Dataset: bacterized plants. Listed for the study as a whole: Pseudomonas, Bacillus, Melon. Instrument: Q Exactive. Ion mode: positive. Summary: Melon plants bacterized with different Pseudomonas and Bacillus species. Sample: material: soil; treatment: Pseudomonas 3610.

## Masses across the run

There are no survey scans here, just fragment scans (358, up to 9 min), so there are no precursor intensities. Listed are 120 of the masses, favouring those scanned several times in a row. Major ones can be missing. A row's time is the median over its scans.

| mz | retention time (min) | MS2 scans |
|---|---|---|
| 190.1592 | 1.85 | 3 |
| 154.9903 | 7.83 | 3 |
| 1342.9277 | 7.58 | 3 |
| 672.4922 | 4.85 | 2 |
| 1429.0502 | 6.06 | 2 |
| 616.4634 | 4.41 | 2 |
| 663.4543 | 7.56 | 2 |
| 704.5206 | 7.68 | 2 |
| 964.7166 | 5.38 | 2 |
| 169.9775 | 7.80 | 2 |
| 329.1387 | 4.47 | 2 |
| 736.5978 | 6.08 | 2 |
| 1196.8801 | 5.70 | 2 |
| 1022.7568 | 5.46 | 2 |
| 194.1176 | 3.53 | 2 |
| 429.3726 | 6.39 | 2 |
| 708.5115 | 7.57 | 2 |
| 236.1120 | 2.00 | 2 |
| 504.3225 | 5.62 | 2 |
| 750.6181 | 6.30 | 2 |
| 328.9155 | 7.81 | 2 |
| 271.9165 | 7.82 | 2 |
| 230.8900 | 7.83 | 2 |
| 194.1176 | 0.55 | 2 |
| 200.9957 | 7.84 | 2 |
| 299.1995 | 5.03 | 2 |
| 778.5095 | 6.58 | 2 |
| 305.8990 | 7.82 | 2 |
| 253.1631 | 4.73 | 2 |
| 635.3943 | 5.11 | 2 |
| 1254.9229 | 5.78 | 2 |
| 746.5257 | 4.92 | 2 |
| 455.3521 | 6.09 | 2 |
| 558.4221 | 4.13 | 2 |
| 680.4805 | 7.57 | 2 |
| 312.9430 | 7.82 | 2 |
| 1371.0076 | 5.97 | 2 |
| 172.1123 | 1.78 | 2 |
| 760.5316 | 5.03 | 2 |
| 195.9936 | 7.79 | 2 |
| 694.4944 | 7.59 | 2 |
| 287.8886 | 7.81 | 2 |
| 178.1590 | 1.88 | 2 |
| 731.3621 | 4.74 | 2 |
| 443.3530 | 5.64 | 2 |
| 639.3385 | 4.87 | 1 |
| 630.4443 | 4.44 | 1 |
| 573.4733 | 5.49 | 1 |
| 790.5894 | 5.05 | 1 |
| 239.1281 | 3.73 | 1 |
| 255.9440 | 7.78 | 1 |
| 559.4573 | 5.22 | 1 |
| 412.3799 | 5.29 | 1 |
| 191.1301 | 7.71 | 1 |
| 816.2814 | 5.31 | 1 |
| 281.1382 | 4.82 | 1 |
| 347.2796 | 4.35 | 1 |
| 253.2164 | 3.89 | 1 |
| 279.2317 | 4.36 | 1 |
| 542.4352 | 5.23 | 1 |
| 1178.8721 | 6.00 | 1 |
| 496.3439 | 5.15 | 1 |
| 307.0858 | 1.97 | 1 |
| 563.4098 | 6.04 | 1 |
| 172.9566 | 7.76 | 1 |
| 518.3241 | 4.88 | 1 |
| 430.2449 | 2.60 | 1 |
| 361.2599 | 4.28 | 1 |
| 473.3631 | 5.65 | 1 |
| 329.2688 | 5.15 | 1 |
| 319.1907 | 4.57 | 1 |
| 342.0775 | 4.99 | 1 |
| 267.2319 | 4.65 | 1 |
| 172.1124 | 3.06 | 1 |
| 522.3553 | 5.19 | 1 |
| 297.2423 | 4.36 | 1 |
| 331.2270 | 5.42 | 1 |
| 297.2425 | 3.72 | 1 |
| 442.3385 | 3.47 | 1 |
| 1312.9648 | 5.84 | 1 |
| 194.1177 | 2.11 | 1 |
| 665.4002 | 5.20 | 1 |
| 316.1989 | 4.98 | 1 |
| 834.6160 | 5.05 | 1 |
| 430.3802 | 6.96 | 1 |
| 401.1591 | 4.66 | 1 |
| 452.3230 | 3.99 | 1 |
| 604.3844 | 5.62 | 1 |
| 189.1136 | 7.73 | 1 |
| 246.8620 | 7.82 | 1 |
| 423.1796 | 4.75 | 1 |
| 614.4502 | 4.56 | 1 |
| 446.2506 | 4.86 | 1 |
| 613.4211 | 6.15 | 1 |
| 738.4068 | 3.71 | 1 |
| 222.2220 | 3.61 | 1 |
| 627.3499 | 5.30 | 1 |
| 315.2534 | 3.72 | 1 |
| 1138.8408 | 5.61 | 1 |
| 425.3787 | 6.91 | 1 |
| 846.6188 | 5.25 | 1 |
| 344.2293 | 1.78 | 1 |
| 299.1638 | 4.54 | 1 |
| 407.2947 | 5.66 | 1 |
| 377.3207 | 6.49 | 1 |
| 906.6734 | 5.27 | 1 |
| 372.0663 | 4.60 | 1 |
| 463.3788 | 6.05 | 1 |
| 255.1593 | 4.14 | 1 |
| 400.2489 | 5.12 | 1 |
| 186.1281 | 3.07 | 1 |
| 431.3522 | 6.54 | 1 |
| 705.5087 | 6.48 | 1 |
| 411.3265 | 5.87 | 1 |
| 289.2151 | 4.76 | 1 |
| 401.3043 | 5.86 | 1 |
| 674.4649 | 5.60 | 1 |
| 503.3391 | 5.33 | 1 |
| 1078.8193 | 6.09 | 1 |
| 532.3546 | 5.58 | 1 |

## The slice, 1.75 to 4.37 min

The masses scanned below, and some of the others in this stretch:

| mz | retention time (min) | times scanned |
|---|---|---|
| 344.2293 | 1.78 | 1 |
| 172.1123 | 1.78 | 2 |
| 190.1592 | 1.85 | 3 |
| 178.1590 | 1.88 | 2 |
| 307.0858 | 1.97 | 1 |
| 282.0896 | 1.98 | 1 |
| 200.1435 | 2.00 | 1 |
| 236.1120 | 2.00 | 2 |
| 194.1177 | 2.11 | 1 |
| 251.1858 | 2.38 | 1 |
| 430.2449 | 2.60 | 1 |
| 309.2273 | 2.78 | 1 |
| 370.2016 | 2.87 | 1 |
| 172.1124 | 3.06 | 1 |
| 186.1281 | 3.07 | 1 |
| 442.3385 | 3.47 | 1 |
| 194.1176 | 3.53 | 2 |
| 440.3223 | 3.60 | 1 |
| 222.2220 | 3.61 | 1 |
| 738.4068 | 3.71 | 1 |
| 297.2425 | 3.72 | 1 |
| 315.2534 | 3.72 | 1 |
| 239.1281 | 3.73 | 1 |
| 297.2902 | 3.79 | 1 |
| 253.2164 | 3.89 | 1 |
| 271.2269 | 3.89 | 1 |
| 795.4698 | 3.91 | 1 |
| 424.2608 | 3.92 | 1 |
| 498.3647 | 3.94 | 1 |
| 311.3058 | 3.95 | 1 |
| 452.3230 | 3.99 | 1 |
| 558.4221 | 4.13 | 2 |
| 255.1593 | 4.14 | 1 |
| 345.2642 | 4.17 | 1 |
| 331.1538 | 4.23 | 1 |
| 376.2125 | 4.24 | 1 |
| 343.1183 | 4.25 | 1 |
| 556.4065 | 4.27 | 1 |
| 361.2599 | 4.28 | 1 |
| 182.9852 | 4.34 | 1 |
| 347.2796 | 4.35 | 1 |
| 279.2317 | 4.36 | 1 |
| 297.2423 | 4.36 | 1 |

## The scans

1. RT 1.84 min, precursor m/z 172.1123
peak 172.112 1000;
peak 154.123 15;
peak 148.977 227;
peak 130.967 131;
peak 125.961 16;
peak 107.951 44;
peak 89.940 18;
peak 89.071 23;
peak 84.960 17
Likely inorganic or metal-containing ion. Estimated probability 0.80.

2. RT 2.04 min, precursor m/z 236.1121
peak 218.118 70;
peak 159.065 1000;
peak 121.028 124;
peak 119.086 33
Likely triacetin, CC(=O)OCC(COC(C)=O)OC(C)=O (C9H14O6, [M+NH4]+). This scan alone may not settle the call. Estimated probability 0.73.
Possible structures for C9H14O6 [M+NH4]+ (probability): triacetin, CC(=O)OCC(COC(C)=O)OC(C)=O, p=73% | other, p=27%
Peak formulas, by exact mass: 159.065 C7H11O4+ (loss of C2H7NO2) | 121.028 C7H5O2+

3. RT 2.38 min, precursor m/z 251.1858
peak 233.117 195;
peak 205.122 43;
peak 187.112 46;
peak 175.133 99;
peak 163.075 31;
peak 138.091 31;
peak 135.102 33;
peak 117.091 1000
Ion C12H27O5+, likely [M+H]+ of C12H26O5; structure open. Estimated probability 0.95.
Possible structures for C12H26O5 [M+H]+ (probability): CC(O)COCC(C)OC(C)COCC(C)O, p=29% | Tetrapropylene glycol, CC(O)COC(C)COC(C)COC(C)CO, p=18% | CC(O)COC(C)COCC(C)OCC(C)O, p=17% | 1-[2-[2-(2-hydroxypropoxy)propoxy]propoxy]propan-2-ol, CC(O)COCC(C)OCC(C)OCC(C)O, p=9% | 3-[3-[3-(3-hydroxypropoxy)propoxy]propoxy]propan-1-ol, OCCCOCCCOCCCOCCCO, p=9% | other, p=18%
Peak formulas, by exact mass: 175.133 C9H19O3+ (loss of C3H8O2) | 117.091 C6H13O2+

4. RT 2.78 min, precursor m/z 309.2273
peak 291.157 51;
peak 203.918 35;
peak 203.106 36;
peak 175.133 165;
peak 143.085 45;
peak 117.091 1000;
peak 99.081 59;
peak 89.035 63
Ion C15H33O6+, likely [M+H]+ of C15H32O6; structure open. Estimated probability 0.97. Class: Organooxygen compounds.
Possible structures for C15H32O6 [M+H]+ (probability): PPG (5), CC(O)COC(C)COC(C)COC(C)COC(C)CO, p=20% | OCCCOCCCOCCCOCCCOCCCO, p=10% | CC(O)COCC(C)OC(C)COCC(C)OC(C)CO, p=8% | CC(O)COC(C)COCC(C)OCC(C)OCC(C)O, p=5% | CC(O)COCC(C)OCC(C)OCC(C)OCC(C)O (in silico), p=3% | other, p=54%
Peak formulas, by exact mass: 175.133 C9H19O3+ | 143.085 C11H11+ | 117.091 C6H13O2+ | 99.081 C6H11O+

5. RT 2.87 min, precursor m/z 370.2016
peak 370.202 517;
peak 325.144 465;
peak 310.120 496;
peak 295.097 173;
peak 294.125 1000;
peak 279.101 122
Ion C22H28NO4+, likely [M]+ of C22H28NO4; structure open. Estimated probability 0.76.
Possible structures (probability): COc1cc2ccc3c(CCN(C)C)cc(OC)c(OC)c3c2cc1OC as [M+H]+, p=18% | N-Methylglaucine, COc1cc2c(cc1OC)-c1c(OC)c(OC)cc3c1C(C2)[N+](C)(C)CC3 as [M]+, p=16% | O,O'-Dimethylmagnoflorine, COc1ccc2c(c1OC)-c1c(OC)c(OC)cc3c1C(C2)[N+](C)(C)CC3 as [M]+, p=13% | other, p=53%
Peak formulas, by exact mass: 370.202 C22H28NO4+ precursor | 325.144 C20H21O4+ (loss of C2H7N) | 310.120 C19H18O4+• | 294.125 C19H18O3+•

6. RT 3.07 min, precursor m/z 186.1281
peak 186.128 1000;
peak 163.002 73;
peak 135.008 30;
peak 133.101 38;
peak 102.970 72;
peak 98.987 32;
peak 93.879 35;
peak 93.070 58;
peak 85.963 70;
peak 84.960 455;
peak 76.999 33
Low-mass fragments fit 133.101 C10H13+, 93.070 C7H9+. No formula scored well. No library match.

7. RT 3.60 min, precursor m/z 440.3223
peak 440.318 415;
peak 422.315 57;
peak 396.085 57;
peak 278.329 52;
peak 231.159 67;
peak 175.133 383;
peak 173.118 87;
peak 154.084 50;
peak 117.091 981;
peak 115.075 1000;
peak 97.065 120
Ion C21H46NO8+, likely [M+NH4]+ of C21H42O8; structure open. Estimated probability 0.96.
Possible structures for C21H42O8 [M+NH4]+ (probability): CC(O)COC(C)COC(C)COC(C)COC(C)COC(C)COCC1CO1 (in silico), p=13% | other, p=87%
Peak formulas, by exact mass: 440.318 C21H46NO8+ precursor | 231.159 C12H23O4+ | 175.133 C9H19O3+ | 173.118 C9H17O3+ | 117.091 C6H13O2+ | 115.075 C6H11O2+ | 97.065 C6H9O+

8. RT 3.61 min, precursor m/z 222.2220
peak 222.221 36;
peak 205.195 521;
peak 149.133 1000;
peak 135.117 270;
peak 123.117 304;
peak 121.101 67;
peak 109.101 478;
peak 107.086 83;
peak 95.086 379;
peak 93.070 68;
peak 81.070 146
Ion formula C15H28N+; adduct and structure open. Estimated probability 1.00.
Peak formulas, by exact mass: 222.221 C15H28N+ precursor | 205.195 C15H25+ (loss of NH3) | 149.133 C11H17+ (loss of C4H11N) | 135.117 C10H15+ (loss of C5H13N) | 123.117 C9H15+ (loss of C6H13N) | 121.101 C9H13+ | 109.101 C8H13+ | 107.086 C8H11+ | 95.086 C7H11+ | 93.070 C7H9+ | 81.070 C6H9+

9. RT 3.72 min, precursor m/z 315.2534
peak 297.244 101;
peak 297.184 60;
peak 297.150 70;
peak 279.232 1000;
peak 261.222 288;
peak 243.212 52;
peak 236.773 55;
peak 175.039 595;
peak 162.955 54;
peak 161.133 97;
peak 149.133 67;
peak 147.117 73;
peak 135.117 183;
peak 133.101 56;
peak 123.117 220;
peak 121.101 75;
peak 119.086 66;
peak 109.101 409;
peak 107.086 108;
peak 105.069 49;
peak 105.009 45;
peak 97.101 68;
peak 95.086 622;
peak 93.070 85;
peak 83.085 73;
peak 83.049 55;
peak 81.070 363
Ion C18H35O4+, likely [M+H]+ of C18H34O4; structure open. Estimated probability 0.78.
Possible structures for C18H34O4 [M+H]+ (probability): 18-hydroxy-(9,10)-epoxy-octadecanoate, O=C(O)CCCCCCCC1OC1CCCCCCCCO, p=10% | other, p=90%
Peak formulas, by exact mass: 297.244 C18H33O3+ (loss of H2O) | 279.232 C18H31O2+ (loss of 2 H2O) | 261.222 C18H29O+ (loss of 3 H2O) | 161.133 C12H17+ | 149.133 C11H17+ | 147.117 C11H15+ | 135.117 C10H15+ | 133.101 C10H13+ | 123.117 C9H15+ | 121.101 C9H13+ | 119.086 C9H11+ | 109.101 C8H13+ | 107.086 C8H11+ | 105.069 C8H9+ | 97.101 C7H13+ | 95.086 C7H11+ | 93.070 C7H9+ | 83.085 C6H11+ | 83.049 C5H7O+ | 81.070 C6H9+

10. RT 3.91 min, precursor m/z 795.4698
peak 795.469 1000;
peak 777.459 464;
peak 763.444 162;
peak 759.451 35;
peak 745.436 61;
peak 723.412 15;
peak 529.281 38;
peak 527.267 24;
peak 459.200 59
Precursor loses H2O to 777.459, CH4O to 763.444. No formula scored well. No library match.

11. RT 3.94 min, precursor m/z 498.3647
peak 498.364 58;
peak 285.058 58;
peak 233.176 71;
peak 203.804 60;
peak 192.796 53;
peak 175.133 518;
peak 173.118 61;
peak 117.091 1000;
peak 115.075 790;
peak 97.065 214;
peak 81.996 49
Ion C24H52NO9+, likely [M+NH4]+ of C24H48O9; structure open. Estimated probability 0.91.
Peak formulas, by exact mass: 498.364 C24H52NO9+ precursor | 233.176 C12H25O4+ | 175.133 C9H19O3+ | 173.118 C9H17O3+ | 117.091 C6H13O2+ | 115.075 C6H11O2+ | 97.065 C6H9O+

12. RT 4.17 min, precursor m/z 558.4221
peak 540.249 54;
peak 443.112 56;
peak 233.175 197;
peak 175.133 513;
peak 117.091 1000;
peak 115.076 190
[M+NH4]+ of C27H56O10; best candidate, uncertain: PPG (9), CC(O)COC(C)COC(C)COC(C)COC(C)COC(C)COC(C)COC(C)COC(C)CO. Estimated probability 0.66. Class: Organooxygen compounds.
Possible structures for C27H56O10 [M+NH4]+ (probability): PPG (9), CC(O)COC(C)COC(C)COC(C)COC(C)COC(C)COC(C)COC(C)COC(C)CO, p=66% | other, p=34%
Peak formulas, by exact mass: 233.175 C12H25O4+ | 175.133 C9H19O3+ | 117.091 C6H13O2+ | 115.076 C6H11O2+

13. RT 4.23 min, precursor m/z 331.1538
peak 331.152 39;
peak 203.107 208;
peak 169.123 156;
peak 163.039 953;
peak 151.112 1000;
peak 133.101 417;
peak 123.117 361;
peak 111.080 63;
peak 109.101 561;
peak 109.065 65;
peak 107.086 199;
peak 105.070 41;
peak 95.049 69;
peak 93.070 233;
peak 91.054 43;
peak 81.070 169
Ion C19H23O5+, likely [M+H]+ of C19H22O5; structure open. Estimated probability 0.70.
Peak formulas, by exact mass: 331.152 C19H23O5+ precursor | 203.107 C13H15O2+ | 169.123 C10H17O2+ | 163.039 C9H7O3+ | 151.112 C10H15O+ | 133.101 C10H13+ | 123.117 C9H15+ | 111.080 C7H11O+ | 109.101 C8H13+ | 109.065 C7H9O+ | 107.086 C8H11+ | 105.070 C8H9+ | 95.049 C6H7O+ | 93.070 C7H9+ | 91.054 C7H7+ | 81.070 C6H9+

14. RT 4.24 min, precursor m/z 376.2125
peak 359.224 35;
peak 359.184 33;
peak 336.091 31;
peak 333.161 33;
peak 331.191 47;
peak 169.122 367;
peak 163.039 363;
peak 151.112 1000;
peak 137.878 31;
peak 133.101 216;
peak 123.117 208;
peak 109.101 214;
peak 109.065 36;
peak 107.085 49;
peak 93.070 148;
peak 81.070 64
Ion formula C21H30NO5+; adduct and structure open. Estimated probability 0.97.
Peak formulas, by exact mass: 331.191 C20H27O4+ (loss of CH3NO) | 169.122 C10H17O2+ | 163.039 C9H7O3+ | 151.112 C10H15O+ | 133.101 C10H13+ | 123.117 C9H15+ | 109.101 C8H13+ | 107.085 C8H11+ | 93.070 C7H9+ | 81.070 C6H9+

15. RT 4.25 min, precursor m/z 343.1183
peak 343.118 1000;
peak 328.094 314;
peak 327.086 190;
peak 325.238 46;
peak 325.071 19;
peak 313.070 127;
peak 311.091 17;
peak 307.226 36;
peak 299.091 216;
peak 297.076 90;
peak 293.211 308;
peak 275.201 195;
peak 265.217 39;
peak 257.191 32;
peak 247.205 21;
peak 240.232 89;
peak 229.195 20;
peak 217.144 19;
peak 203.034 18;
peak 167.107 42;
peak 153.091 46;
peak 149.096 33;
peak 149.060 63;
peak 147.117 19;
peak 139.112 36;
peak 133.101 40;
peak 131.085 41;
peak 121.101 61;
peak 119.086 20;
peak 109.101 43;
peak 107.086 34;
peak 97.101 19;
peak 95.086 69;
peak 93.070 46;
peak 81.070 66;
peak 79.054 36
Ion C19H19O6+, likely [M+H]+ of C19H18O6; structure open. Estimated probability 0.97.
Peak formulas, by exact mass: 343.118 C19H19O6+ precursor | 328.094 C18H16O6+• | 327.086 C18H15O6+ (loss of CH4) | 313.070 C17H13O6+ (loss of C2H6) | 311.091 C18H15O5+ (loss of CH4O) | 299.091 C17H15O5+ (loss of C2H4O) | 297.076 C17H13O5+ (loss of C2H6O) | 203.034 C11H7O4+ | 153.091 C9H13O2+ | 149.096 C10H13O+ | 149.060 C9H9O2+ | 147.117 C11H15+ | 133.101 C10H13+ | 131.085 C10H11+ | 121.101 C9H13+ | 119.086 C9H11+ | 109.101 C8H13+ | 107.086 C8H11+ | 97.101 C7H13+ | 95.086 C7H11+ | 93.070 C7H9+ | 81.070 C6H9+ | 79.054 C6H7+

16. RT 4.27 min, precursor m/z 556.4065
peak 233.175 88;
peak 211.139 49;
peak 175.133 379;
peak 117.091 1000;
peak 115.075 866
Ion C27H58NO10+, likely [M+NH4]+ of C27H54O10; structure open. This scan alone may not settle the call. Estimated probability 0.90.
Peak formulas, by exact mass: 233.175 C12H25O4+ | 175.133 C9H19O3+ | 117.091 C6H13O2+ | 115.075 C6H11O2+

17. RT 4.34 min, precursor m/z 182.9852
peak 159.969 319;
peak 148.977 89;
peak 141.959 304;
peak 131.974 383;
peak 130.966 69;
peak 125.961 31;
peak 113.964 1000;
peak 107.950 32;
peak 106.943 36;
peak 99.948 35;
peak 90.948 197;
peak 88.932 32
Likely inorganic or metal-containing ion. Estimated probability 0.80.

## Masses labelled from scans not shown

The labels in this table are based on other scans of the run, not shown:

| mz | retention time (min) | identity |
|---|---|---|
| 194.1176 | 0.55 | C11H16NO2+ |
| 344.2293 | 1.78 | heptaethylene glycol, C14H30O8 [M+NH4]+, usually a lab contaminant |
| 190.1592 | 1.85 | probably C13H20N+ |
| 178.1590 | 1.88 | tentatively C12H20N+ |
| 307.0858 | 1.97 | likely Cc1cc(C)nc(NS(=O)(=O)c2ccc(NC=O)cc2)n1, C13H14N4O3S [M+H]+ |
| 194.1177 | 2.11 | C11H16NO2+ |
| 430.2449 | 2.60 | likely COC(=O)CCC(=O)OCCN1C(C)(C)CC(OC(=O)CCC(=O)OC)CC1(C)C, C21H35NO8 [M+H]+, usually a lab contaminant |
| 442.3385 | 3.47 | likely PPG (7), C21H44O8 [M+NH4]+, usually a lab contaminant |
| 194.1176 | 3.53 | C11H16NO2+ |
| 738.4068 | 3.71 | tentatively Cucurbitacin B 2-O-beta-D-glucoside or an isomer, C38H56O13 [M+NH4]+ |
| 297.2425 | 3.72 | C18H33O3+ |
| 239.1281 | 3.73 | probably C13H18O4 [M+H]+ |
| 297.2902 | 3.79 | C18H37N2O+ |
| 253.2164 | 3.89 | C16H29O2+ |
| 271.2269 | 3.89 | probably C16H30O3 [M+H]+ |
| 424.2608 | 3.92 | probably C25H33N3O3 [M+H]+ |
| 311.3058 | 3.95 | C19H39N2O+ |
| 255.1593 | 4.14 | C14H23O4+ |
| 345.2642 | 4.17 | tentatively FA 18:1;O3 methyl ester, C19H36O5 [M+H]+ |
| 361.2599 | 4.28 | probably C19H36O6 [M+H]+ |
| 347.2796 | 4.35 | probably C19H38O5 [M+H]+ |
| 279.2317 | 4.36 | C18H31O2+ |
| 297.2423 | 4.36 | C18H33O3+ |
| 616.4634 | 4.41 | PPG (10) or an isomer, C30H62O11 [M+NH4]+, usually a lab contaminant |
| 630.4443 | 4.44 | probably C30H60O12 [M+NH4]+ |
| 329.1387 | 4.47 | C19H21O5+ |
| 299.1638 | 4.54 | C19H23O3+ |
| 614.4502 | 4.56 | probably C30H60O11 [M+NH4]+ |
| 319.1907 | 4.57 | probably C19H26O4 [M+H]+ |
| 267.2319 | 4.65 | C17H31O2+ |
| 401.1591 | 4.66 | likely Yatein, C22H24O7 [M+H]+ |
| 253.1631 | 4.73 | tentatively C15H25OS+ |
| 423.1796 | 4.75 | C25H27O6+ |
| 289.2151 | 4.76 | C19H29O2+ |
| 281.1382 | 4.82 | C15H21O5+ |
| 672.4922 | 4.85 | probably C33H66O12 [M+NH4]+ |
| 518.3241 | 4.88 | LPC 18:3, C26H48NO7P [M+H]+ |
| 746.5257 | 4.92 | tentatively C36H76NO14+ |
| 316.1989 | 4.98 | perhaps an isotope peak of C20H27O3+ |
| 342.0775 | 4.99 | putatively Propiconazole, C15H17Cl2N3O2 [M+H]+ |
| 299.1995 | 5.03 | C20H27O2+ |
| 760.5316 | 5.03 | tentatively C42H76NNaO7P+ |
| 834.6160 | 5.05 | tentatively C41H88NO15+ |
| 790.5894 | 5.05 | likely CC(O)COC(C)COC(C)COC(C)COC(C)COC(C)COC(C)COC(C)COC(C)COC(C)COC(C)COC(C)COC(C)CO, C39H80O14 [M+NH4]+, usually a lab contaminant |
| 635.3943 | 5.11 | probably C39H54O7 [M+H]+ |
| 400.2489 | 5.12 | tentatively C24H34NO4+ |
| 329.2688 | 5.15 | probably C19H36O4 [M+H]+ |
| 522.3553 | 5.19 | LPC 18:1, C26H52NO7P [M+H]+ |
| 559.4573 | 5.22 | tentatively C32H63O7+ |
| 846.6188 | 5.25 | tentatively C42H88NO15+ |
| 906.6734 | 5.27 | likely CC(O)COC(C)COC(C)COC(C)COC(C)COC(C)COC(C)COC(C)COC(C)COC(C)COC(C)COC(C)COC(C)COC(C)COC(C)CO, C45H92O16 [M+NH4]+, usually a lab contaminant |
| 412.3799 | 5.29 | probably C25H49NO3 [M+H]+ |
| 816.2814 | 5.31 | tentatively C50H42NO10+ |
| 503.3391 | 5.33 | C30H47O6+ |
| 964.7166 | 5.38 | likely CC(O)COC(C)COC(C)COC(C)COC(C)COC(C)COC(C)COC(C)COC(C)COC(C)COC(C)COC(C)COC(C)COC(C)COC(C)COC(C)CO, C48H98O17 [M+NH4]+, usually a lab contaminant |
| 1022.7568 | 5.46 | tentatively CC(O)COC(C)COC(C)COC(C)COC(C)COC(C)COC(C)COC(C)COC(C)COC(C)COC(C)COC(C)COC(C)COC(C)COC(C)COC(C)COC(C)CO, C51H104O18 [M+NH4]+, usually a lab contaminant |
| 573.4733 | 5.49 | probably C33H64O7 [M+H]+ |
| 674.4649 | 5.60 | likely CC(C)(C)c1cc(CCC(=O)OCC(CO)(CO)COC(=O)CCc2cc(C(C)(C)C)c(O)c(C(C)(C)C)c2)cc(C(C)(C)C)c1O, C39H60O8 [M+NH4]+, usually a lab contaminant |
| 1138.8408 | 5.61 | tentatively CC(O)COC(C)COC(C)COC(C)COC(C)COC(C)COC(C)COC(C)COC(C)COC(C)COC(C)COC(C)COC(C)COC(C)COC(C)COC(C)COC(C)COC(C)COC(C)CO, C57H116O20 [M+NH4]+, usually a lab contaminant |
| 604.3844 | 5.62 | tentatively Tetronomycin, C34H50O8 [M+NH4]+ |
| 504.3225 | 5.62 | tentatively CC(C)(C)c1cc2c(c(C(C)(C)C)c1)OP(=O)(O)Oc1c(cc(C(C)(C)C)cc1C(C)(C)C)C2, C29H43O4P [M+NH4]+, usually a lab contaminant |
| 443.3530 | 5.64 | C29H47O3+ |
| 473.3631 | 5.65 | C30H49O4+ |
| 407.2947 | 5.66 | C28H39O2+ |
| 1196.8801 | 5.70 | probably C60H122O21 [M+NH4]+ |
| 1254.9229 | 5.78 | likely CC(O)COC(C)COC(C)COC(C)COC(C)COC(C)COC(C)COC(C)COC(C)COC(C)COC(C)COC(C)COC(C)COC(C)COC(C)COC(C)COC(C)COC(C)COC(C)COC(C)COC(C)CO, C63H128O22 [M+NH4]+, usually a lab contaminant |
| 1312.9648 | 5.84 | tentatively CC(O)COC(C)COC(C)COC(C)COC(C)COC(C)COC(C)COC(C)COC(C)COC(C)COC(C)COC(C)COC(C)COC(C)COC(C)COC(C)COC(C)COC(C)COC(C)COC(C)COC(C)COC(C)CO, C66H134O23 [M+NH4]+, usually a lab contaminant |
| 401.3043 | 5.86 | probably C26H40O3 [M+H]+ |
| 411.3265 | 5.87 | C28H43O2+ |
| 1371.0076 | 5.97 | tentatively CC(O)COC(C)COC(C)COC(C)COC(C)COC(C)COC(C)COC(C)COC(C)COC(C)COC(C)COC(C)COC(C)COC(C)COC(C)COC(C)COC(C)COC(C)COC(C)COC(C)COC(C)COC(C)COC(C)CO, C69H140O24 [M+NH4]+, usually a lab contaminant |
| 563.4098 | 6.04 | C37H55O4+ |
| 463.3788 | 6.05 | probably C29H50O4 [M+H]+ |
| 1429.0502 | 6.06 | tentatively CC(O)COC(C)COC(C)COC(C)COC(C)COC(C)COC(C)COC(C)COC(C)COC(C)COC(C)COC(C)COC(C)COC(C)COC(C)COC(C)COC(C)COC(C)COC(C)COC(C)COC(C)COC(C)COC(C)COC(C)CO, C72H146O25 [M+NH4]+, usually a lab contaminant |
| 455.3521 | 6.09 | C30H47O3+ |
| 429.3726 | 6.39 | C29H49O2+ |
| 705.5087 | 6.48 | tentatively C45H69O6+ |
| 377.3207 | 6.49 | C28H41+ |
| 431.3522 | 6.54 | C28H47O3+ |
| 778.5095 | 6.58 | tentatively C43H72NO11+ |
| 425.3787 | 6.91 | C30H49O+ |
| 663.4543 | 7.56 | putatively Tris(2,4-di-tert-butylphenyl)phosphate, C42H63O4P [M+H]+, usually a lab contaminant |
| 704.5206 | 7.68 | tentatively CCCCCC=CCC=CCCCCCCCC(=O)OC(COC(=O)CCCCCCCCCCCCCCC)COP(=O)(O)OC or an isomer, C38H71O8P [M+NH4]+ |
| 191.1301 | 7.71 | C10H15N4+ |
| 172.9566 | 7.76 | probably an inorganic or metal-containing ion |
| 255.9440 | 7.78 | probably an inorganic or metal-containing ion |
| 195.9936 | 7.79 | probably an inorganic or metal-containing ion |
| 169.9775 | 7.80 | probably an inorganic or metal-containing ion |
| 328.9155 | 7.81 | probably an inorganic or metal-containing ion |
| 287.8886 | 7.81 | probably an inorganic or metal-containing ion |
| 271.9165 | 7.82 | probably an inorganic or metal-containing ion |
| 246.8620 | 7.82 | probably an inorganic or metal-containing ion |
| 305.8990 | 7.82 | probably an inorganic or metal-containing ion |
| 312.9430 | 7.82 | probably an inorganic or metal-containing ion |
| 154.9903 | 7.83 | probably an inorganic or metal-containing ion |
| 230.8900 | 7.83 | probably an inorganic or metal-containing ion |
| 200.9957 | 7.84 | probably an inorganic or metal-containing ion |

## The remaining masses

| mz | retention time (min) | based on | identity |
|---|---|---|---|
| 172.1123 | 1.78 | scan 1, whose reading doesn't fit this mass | not assigned |
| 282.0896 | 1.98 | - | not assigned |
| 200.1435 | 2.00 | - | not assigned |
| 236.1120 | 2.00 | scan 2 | likely triacetin, C9H14O6 [M+NH4]+ |
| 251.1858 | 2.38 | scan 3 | probably C12H26O5 [M+H]+ |
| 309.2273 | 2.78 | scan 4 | probably C15H32O6 [M+H]+ |
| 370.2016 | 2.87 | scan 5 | probably C22H28NO4 [M]+ |
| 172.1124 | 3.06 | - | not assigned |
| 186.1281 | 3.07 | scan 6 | not assigned |
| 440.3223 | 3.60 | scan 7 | probably C21H42O8 [M+NH4]+ |
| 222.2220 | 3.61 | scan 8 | C15H28N+ |
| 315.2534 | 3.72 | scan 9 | probably C18H34O4 [M+H]+ |
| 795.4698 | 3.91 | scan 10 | not assigned |
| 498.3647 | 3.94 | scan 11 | probably C24H48O9 [M+NH4]+ |
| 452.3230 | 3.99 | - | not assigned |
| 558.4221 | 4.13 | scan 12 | tentatively PPG (9), C27H56O10 [M+NH4]+, usually a lab contaminant |
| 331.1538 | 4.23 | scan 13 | probably C19H22O5 [M+H]+ |
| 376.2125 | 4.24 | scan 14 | C21H30NO5+ |
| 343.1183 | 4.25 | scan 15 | probably C19H18O6 [M+H]+ |
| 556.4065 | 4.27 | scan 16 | probably C27H54O10 [M+NH4]+ |
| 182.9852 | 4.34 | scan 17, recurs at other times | probably an inorganic or metal-containing ion (perhaps background, or a peak's tail) |
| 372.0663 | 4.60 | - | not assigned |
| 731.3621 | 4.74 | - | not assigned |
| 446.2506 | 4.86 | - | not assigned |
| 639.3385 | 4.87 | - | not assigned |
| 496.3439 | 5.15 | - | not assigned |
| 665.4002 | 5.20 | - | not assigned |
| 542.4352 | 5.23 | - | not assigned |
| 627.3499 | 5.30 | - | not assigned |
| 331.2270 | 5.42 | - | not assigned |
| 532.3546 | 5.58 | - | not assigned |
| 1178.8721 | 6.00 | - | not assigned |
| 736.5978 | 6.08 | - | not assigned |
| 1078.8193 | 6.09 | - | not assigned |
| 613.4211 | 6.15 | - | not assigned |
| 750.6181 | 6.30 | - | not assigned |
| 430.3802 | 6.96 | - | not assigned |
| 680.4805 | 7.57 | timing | probably [M+NH4]+ of the molecule that gives 663.4543 (putatively Tris(2,4-di-tert-butylphenyl)phosphate), usually a lab contaminant |
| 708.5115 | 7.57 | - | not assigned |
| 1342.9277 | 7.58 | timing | probably [2M+NH4]+ of the molecule that gives 663.4543 (putatively Tris(2,4-di-tert-butylphenyl)phosphate), usually a lab contaminant |
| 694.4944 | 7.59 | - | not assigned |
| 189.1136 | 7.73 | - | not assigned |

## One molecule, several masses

- At 7.56 min, 3 masses probably come from one molecule, putatively Tris(2,4-di-tert-butylphenyl)phosphate (C42H63O4P), usually a lab contaminant: 663.4543 [M+H]+, 680.4805 [M+NH4]+ and 1342.9277 [2M+NH4]+.